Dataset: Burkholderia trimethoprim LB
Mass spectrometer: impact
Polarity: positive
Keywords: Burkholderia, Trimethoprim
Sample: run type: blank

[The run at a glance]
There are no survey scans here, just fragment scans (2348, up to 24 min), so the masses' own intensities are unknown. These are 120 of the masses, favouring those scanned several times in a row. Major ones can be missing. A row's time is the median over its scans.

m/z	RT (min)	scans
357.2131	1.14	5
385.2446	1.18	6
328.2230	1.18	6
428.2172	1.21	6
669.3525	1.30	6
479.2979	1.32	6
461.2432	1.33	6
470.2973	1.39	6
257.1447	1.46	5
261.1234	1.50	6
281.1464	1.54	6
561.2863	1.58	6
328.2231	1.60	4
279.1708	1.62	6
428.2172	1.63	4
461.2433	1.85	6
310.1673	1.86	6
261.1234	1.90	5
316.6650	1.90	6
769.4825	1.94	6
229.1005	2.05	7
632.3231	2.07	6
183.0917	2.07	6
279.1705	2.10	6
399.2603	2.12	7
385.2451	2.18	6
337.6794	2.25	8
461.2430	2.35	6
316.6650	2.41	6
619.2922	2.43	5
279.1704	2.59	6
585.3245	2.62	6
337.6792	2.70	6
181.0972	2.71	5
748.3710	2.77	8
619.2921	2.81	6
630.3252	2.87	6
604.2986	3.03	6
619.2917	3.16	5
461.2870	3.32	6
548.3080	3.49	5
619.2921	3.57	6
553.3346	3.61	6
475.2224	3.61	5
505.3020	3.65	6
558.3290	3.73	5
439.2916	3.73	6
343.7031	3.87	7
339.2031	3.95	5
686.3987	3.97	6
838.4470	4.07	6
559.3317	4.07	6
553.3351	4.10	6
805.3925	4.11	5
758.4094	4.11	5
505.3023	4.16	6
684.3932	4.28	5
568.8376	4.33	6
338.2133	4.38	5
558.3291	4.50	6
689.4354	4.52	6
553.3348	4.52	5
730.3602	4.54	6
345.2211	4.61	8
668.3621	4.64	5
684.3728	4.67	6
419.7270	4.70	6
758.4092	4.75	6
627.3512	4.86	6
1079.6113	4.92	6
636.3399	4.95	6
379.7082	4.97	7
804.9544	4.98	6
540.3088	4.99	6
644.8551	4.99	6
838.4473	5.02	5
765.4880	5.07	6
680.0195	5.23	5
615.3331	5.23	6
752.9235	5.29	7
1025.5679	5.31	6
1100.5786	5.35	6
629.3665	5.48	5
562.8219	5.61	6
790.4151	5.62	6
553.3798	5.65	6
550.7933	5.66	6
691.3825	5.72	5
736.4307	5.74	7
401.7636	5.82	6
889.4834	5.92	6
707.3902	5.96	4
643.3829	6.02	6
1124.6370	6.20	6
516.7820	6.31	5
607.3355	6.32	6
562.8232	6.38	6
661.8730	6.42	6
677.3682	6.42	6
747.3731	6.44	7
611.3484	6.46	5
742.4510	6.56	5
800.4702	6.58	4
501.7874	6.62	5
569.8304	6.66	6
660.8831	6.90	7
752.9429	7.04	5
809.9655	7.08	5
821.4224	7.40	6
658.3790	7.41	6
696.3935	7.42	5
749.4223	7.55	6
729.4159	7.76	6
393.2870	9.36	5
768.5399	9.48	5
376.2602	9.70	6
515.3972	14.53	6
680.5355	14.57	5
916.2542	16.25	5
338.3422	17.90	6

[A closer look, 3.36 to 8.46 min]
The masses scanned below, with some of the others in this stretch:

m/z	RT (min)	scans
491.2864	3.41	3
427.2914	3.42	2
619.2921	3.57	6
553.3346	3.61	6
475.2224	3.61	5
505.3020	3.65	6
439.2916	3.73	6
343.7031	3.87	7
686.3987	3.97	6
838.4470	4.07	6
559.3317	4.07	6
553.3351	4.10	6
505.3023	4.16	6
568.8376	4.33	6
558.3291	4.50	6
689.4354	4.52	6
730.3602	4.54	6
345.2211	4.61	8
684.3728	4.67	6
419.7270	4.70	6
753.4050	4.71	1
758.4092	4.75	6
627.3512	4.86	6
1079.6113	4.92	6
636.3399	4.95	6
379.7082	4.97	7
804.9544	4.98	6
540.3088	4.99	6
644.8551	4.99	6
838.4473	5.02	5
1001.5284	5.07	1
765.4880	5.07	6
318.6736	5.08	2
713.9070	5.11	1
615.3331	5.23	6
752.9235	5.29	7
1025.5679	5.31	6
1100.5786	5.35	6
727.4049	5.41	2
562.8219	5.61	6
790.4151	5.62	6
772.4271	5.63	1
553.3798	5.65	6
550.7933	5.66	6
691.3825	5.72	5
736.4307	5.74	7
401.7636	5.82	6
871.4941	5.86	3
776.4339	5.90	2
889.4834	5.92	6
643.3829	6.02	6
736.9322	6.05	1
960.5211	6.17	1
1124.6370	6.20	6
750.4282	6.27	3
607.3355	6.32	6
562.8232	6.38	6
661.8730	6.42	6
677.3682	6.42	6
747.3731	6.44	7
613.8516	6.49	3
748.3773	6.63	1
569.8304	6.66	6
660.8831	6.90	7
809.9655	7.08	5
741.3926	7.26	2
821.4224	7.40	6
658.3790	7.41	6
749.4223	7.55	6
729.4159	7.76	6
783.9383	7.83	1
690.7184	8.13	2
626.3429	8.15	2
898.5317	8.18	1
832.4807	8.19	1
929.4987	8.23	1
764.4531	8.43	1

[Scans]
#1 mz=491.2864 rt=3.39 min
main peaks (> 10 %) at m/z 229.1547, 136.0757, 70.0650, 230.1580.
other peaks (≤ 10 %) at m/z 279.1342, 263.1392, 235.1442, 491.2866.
Likely formula C25H38N4O6 ([M+H]+, ion C25H39N4O6+). Estimated probability 0.99.
Possible structures for C25H38N4O6 [M+H]+ (probability):
tyrosyl-l-valyl-l-prolyl-l-leucine, CC(C)CC(NC(=O)C1CCCN1C(=O)C(NC(=O)C(N)Cc1ccc(O)cc1)C(C)C)C(=O)O (14%)
CCC(C)C(NC(=O)C1CCCN1C(=O)C(NC(=O)C(N)Cc1ccc(O)cc1)C(C)C)C(=O)O (in silico) (4%)
other (82%)
Assigned peaks:
491.2866 precursor
279.1342 C14H19N2O4+
263.1392 C14H19N2O3+
235.1442 C13H19N2O2+
229.1547 C11H21N2O3+
136.0757 C8H10NO+
70.0650 C4H8N+

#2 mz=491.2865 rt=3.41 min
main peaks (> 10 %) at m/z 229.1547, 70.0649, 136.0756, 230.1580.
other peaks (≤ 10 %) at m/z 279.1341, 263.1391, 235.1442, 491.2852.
Likely formula C25H38N4O6 ([M+H]+, ion C25H39N4O6+). Estimated probability 0.99.
Possible structures for C25H38N4O6 [M+H]+ (probability):
tyrosyl-l-valyl-l-prolyl-l-leucine, CC(C)CC(NC(=O)C1CCCN1C(=O)C(NC(=O)C(N)Cc1ccc(O)cc1)C(C)C)C(=O)O (14%)
CCC(C)C(NC(=O)C1CCCN1C(=O)C(NC(=O)C(N)Cc1ccc(O)cc1)C(C)C)C(=O)O (in silico) (4%)
other (82%)
Assigned peaks:
491.2852 precursor
279.1341 C14H19N2O4+
263.1391 C14H19N2O3+
235.1442 C13H19N2O2+
229.1547 C11H21N2O3+
136.0756 C8H10NO+
70.0649 C4H8N+

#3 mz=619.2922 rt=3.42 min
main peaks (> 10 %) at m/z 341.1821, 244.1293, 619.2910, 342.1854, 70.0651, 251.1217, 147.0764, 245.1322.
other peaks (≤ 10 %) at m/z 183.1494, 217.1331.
Likely formula C29H42N6O7S ([M+H]+, ion C29H43N6O7S+). Estimated probability 0.97.
Possible structures for C29H42N6O7S [M+H]+ (probability):
CSCCC(N)C(=O)NC(Cc1ccccc1)C(=O)N1CCCC1C(=O)N1CCCC1C(=O)NC(CCC(N)=O)C(=O)O (in silico) (18%)
CSCCC(NC(=O)C(N)Cc1ccccc1)C(=O)N1CCCC1C(=O)N1CCCC1C(=O)NC(CCC(N)=O)C(=O)O (in silico) (3%)
other (79%)
Assigned peaks:
619.2910 precursor
341.1821 C15H25N4O5+
251.1217 C13H19N2OS+
244.1293 C10H18N3O4+
217.1331 C13H17N2O+
147.0764 C5H11N2O3+
70.0651 C4H8N+

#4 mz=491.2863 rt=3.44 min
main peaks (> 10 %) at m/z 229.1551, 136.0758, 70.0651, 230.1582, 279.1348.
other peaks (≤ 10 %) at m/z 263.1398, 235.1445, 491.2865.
Likely formula C25H38N4O6 ([M+H]+, ion C25H39N4O6+). Estimated probability 0.99.
Possible structures for C25H38N4O6 [M+H]+ (probability):
tyrosyl-l-valyl-l-prolyl-l-leucine, CC(C)CC(NC(=O)C1CCCN1C(=O)C(NC(=O)C(N)Cc1ccc(O)cc1)C(C)C)C(=O)O (14%)
CCC(C)C(NC(=O)C1CCCN1C(=O)C(NC(=O)C(N)Cc1ccc(O)cc1)C(C)C)C(=O)O (in silico) (4%)
other (82%)
Assigned peaks:
491.2865 precursor
279.1348 C14H19N2O4+
263.1398 C14H19N2O3+
235.1445 C13H19N2O2+
229.1551 C11H21N2O3+
136.0758 C8H10NO+
70.0651 C4H8N+

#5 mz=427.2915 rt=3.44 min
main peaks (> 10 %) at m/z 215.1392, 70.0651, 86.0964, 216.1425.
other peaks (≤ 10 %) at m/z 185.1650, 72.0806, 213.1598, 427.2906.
Likely formula C21H38N4O5 ([M+H]+, ion C21H39N4O5+). Estimated probability 0.99.
Possible structures for C21H38N4O5 [M+H]+ (probability):
CC(C)CC(NC(=O)C(N)C(C)C)C(=O)N1CCCC1C(=O)NC(C(=O)O)C(C)C (15%)
CCC(C)C(NC(=O)C(N)C(C)C)C(=O)N1CCCC1C(=O)NC(C(=O)O)C(C)C (in silico) (7%)
other (78%)
Assigned peaks:
427.2906 precursor
215.1392 C10H19N2O3+
213.1598 C11H21N2O2+
185.1650 C10H21N2O+
86.0964 C5H12N+
72.0806 C4H10N+
70.0651 C4H8N+

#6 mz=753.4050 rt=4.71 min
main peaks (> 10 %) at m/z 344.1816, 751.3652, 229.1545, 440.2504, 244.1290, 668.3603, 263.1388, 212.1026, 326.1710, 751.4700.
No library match. No formula scored well.

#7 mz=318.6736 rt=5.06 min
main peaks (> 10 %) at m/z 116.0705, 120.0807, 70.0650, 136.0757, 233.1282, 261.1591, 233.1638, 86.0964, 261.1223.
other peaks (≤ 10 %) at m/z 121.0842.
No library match. No formula scored well. Low-mass fragments fit 116.0705 C5H10NO2+, 86.0964 C5H12N+, 70.0650 C4H8N+. Often a marker: 70.0650 (proline immonium); isomers are possible.

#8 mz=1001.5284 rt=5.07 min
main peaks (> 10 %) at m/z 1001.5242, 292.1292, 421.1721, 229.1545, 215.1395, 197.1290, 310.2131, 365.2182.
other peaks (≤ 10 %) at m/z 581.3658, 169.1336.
[M+H]+ of C47H72N10O14; a weak lead is CC(C)CC(NC(=O)C(NC(=O)C1CCCN1C(=O)C(CCC(=O)O)NC(=O)C(CCC(N)=O)NC(=O)C(N)Cc1ccc(O)cc1)C(C)C)C(=O)NCC(=O)N1CCCC1C(=O)NC(C(=O)O)C(C)C or something close to it. Estimated probability 0.51.
Possible structures for C47H72N10O14 [M+H]+ (probability):
CC(C)CC(NC(=O)C(NC(=O)C1CCCN1C(=O)C(CCC(=O)O)NC(=O)C(CCC(N)=O)NC(=O)C(N)Cc1ccc(O)cc1)C(C)C)C(=O)NCC(=O)N1CCCC1C(=O)NC(C(=O)O)C(C)C (29%)
other (71%)
Assigned peaks:
1001.5242 precursor
310.2131 C16H28N3O3+
229.1545 C11H21N2O3+
215.1395 C10H19N2O3+
197.1290 C10H17N2O2+
169.1336 C9H17N2O+

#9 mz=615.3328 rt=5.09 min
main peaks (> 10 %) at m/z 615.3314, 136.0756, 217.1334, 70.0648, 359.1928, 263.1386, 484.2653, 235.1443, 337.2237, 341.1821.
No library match. No formula scored well. Low-mass fragments fit 136.0756 C8H10NO+, 70.0648 C4H8N+. Often a marker: 136.0756 (tyrosine immonium), 70.0648 (proline immonium); isomers are possible.

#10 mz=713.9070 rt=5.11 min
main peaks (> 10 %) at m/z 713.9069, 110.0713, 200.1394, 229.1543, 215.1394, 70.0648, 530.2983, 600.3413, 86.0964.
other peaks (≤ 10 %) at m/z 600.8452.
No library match. No formula scored well. Low-mass fragments fit 110.0713 C5H8N3+, 86.0964 C5H12N+, 70.0648 C4H8N+. Often a marker: 110.0713 (histidine immonium), 86.0964 (leucine or isoleucine immonium), 70.0648 (proline immonium); isomers are possible.

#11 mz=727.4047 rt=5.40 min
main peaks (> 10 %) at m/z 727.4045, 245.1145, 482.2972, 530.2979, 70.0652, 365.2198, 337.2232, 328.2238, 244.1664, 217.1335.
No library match. No formula scored well. Low-mass fragments fit 70.0652 C4H8N+. Often a marker: 70.0652 (proline immonium); isomers are possible.

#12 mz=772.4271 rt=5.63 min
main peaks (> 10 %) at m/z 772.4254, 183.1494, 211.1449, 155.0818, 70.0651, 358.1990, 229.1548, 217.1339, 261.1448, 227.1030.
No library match. No formula scored well. Low-mass fragments fit 155.0818 C7H11N2O2+, 70.0651 C4H8N+. Often a marker: 70.0651 (proline immonium); isomers are possible.

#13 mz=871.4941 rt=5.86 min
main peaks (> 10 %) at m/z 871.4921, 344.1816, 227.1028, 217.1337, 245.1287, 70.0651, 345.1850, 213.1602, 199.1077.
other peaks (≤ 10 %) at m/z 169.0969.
Likely formula C43H66N8O11 ([M+H]+, ion C43H67N8O11+). Estimated probability 0.78.
Assigned peaks:
871.4921 precursor
245.1287 C14H17N2O2+
227.1028 C10H15N2O4+
217.1337 C13H17N2O+
213.1602 C11H21N2O2+
199.1077 C9H15N2O3+
169.0969 C8H13N2O2+
70.0651 C4H8N+

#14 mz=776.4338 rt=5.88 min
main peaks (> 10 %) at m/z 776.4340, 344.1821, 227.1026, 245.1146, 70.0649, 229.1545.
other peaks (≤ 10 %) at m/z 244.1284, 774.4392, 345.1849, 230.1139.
Likely formula C39H59N7O8 ([M+Na]+, ion C39H59N7NaO8+). This ion alone may not settle the call. Estimated probability 0.75.
Assigned peaks:
776.4340 precursor
229.1545 C11H21N2O3+
227.1026 C10H15N2O4+
70.0649 C4H8N+

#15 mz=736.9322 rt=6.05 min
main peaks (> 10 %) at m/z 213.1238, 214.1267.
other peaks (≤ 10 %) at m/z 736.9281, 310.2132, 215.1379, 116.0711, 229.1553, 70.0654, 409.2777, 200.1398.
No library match. No formula scored well. Low-mass fragments fit 116.0711 C5H10NO2+, 70.0654 C4H8N+.

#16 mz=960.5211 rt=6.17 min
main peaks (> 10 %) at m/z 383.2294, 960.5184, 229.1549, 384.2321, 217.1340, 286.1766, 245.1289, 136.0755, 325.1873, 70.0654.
Likely formula C49H69N9O11 ([M+H]+, ion C49H70N9O11+). Estimated probability 0.86.
Assigned peaks:
960.5184 precursor
245.1289 C14H17N2O2+
229.1549 C11H21N2O3+
217.1340 C13H17N2O+
136.0755 C8H10NO+
70.0654 C4H8N+

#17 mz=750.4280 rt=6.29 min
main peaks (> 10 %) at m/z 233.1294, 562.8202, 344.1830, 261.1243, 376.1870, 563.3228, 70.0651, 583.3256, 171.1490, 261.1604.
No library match. No formula scored well. Low-mass fragments fit 171.1490 C9H19N2O+, 70.0651 C4H8N+. Often a marker: 70.0651 (proline immonium); isomers are possible.

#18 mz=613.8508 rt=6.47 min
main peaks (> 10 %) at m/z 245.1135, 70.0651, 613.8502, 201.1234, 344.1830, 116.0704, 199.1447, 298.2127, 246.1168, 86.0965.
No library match. No formula scored well. Low-mass fragments fit 116.0704 C5H10NO2+, 86.0965 C5H12N+, 70.0651 C4H8N+. Often a marker: 86.0965 (leucine or isoleucine immonium), 70.0651 (proline immonium); isomers are possible.

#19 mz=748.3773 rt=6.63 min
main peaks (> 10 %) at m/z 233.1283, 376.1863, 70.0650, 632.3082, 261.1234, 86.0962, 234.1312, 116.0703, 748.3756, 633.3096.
Ion formula probably C39H51N6O9+. What was isolated is the M+1 isotope of that ion. Estimated probability 0.59.

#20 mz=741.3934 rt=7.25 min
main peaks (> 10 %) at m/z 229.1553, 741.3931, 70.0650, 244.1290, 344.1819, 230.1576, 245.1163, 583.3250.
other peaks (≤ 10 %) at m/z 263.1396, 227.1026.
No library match. No formula scored well. Low-mass fragments fit 70.0650 C4H8N+. Often a marker: 70.0650 (proline immonium); isomers are possible.

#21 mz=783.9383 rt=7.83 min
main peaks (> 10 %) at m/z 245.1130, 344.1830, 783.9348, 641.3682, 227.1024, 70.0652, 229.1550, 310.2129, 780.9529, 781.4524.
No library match. No formula scored well. Low-mass fragments fit 70.0652 C4H8N+. Often a marker: 70.0652 (proline immonium); isomers are possible.

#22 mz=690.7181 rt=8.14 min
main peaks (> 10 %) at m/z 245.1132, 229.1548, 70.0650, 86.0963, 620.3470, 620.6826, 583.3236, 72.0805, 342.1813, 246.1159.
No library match. No formula scored well. Low-mass fragments fit 86.0963 C5H12N+, 72.0805 C4H10N+, 70.0650 C4H8N+. Often a marker: 86.0963 (leucine or isoleucine immonium), 70.0650 (proline immonium); isomers are possible.

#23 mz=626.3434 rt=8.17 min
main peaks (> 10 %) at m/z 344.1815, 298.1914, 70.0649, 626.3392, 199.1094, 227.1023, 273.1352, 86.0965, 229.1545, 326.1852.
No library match. No formula scored well. Low-mass fragments fit 86.0965 C5H12N+, 70.0649 C4H8N+. Often a marker: 86.0965 (leucine or isoleucine immonium), 70.0649 (proline immonium); isomers are possible.

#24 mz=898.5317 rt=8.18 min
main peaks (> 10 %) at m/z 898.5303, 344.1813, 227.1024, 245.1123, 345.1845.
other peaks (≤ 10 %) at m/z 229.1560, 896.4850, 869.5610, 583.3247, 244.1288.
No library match. No formula scored well.

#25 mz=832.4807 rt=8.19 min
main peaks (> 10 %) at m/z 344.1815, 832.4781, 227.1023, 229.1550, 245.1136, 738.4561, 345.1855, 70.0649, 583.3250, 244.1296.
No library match. No formula scored well. Low-mass fragments fit 70.0649 C4H8N+. Often a marker: 70.0649 (proline immonium); isomers are possible.

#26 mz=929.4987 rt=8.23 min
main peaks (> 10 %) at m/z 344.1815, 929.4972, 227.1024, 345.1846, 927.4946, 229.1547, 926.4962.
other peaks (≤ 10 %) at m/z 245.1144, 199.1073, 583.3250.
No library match. No formula scored well.

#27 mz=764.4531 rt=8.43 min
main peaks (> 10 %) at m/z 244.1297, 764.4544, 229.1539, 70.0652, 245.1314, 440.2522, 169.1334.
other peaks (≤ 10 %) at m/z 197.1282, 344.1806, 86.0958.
Ion formula probably C37H62N7O10+. Estimated probability 0.68.
Assigned peaks:
764.4544 precursor
344.1806 C15H26N3O6+
229.1539 C11H21N2O3+
197.1282 C10H17N2O2+
169.1334 C9H17N2O+
86.0958 C5H12N+
70.0652 C4H8N+

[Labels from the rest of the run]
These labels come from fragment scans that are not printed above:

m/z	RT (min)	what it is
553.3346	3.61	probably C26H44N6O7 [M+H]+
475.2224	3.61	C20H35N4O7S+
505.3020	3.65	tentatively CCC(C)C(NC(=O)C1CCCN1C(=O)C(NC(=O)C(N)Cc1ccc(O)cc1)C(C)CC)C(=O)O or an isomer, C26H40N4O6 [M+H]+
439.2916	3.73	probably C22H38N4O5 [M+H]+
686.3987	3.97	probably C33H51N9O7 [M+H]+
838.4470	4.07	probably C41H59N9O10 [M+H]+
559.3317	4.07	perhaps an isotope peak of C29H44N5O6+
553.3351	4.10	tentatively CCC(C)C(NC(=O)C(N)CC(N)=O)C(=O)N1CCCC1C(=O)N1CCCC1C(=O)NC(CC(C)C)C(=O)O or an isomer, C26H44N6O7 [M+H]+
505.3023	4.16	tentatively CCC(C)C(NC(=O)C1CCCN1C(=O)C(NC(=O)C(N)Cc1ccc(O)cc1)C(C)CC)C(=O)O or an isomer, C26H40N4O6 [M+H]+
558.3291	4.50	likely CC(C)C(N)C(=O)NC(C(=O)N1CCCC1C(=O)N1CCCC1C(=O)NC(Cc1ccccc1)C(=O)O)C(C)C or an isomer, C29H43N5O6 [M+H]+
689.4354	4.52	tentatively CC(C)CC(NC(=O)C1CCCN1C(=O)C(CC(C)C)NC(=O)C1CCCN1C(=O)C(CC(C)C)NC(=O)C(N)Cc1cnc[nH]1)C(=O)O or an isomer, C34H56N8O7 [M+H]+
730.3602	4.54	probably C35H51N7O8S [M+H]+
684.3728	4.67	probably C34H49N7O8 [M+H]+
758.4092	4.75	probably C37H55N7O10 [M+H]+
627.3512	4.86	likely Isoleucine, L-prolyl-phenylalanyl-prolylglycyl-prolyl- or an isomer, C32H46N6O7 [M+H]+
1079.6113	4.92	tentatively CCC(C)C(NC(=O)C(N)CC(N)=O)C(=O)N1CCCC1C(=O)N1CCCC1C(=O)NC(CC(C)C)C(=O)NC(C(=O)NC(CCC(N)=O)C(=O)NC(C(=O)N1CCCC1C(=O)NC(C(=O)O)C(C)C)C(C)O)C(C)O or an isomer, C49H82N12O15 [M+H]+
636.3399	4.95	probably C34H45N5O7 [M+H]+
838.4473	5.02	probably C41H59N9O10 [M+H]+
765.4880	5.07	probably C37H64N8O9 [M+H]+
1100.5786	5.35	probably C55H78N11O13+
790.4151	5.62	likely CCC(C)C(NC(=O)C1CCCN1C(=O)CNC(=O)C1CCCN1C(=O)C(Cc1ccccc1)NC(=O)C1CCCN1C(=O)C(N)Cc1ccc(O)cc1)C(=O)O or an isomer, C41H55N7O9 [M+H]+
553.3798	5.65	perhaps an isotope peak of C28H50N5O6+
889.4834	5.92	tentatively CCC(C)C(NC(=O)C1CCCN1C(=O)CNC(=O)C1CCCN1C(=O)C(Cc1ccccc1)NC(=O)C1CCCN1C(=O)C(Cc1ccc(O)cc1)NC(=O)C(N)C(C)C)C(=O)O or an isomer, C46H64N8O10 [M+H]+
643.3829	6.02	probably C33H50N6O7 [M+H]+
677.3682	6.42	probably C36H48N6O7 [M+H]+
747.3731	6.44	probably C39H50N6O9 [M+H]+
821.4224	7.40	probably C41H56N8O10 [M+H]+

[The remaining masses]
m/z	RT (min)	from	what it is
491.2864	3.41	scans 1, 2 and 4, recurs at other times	probably C25H38N4O6 [M+H]+ (perhaps background, or a peak's tail)
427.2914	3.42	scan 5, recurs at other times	probably C21H38N4O5 [M+H]+ (perhaps background, or a peak's tail)
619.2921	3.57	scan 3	probably C29H42N6O7S [M+H]+
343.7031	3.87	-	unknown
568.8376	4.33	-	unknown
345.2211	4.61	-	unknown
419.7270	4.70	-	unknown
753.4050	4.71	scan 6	unknown
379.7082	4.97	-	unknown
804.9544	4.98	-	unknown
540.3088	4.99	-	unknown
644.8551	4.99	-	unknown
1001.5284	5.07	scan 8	tentatively CC(C)CC(NC(=O)C(NC(=O)C1CCCN1C(=O)C(CCC(=O)O)NC(=O)C(CCC(N)=O)NC(=O)C(N)Cc1ccc(O)cc1)C(C)C)C(=O)NCC(=O)N1CCCC1C(=O)NC(C(=O)O)C(C)C or an isomer, C47H72N10O14 [M+H]+
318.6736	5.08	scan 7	unknown
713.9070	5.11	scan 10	unknown
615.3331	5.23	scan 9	unknown
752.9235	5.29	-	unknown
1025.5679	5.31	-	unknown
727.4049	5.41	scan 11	unknown
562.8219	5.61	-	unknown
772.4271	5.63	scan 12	unknown
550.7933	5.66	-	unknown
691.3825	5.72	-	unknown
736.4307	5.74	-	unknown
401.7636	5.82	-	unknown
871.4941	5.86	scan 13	probably C43H66N8O11 [M+H]+
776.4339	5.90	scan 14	probably C39H59N7O8 [M+Na]+
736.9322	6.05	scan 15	unknown
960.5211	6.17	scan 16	probably C49H69N9O11 [M+H]+
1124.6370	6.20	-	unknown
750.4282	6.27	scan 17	unknown
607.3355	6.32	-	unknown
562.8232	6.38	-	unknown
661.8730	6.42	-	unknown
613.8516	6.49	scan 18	unknown
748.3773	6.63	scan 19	perhaps an isotope peak of C39H51N6O9+
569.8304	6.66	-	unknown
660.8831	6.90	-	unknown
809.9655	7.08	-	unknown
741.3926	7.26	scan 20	unknown
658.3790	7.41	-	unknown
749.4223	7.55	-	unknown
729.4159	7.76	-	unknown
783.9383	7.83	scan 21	unknown
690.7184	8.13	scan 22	unknown
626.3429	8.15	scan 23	unknown
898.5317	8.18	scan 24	unknown
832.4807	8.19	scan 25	unknown
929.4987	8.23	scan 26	unknown
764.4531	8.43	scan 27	tentatively C37H62N7O10+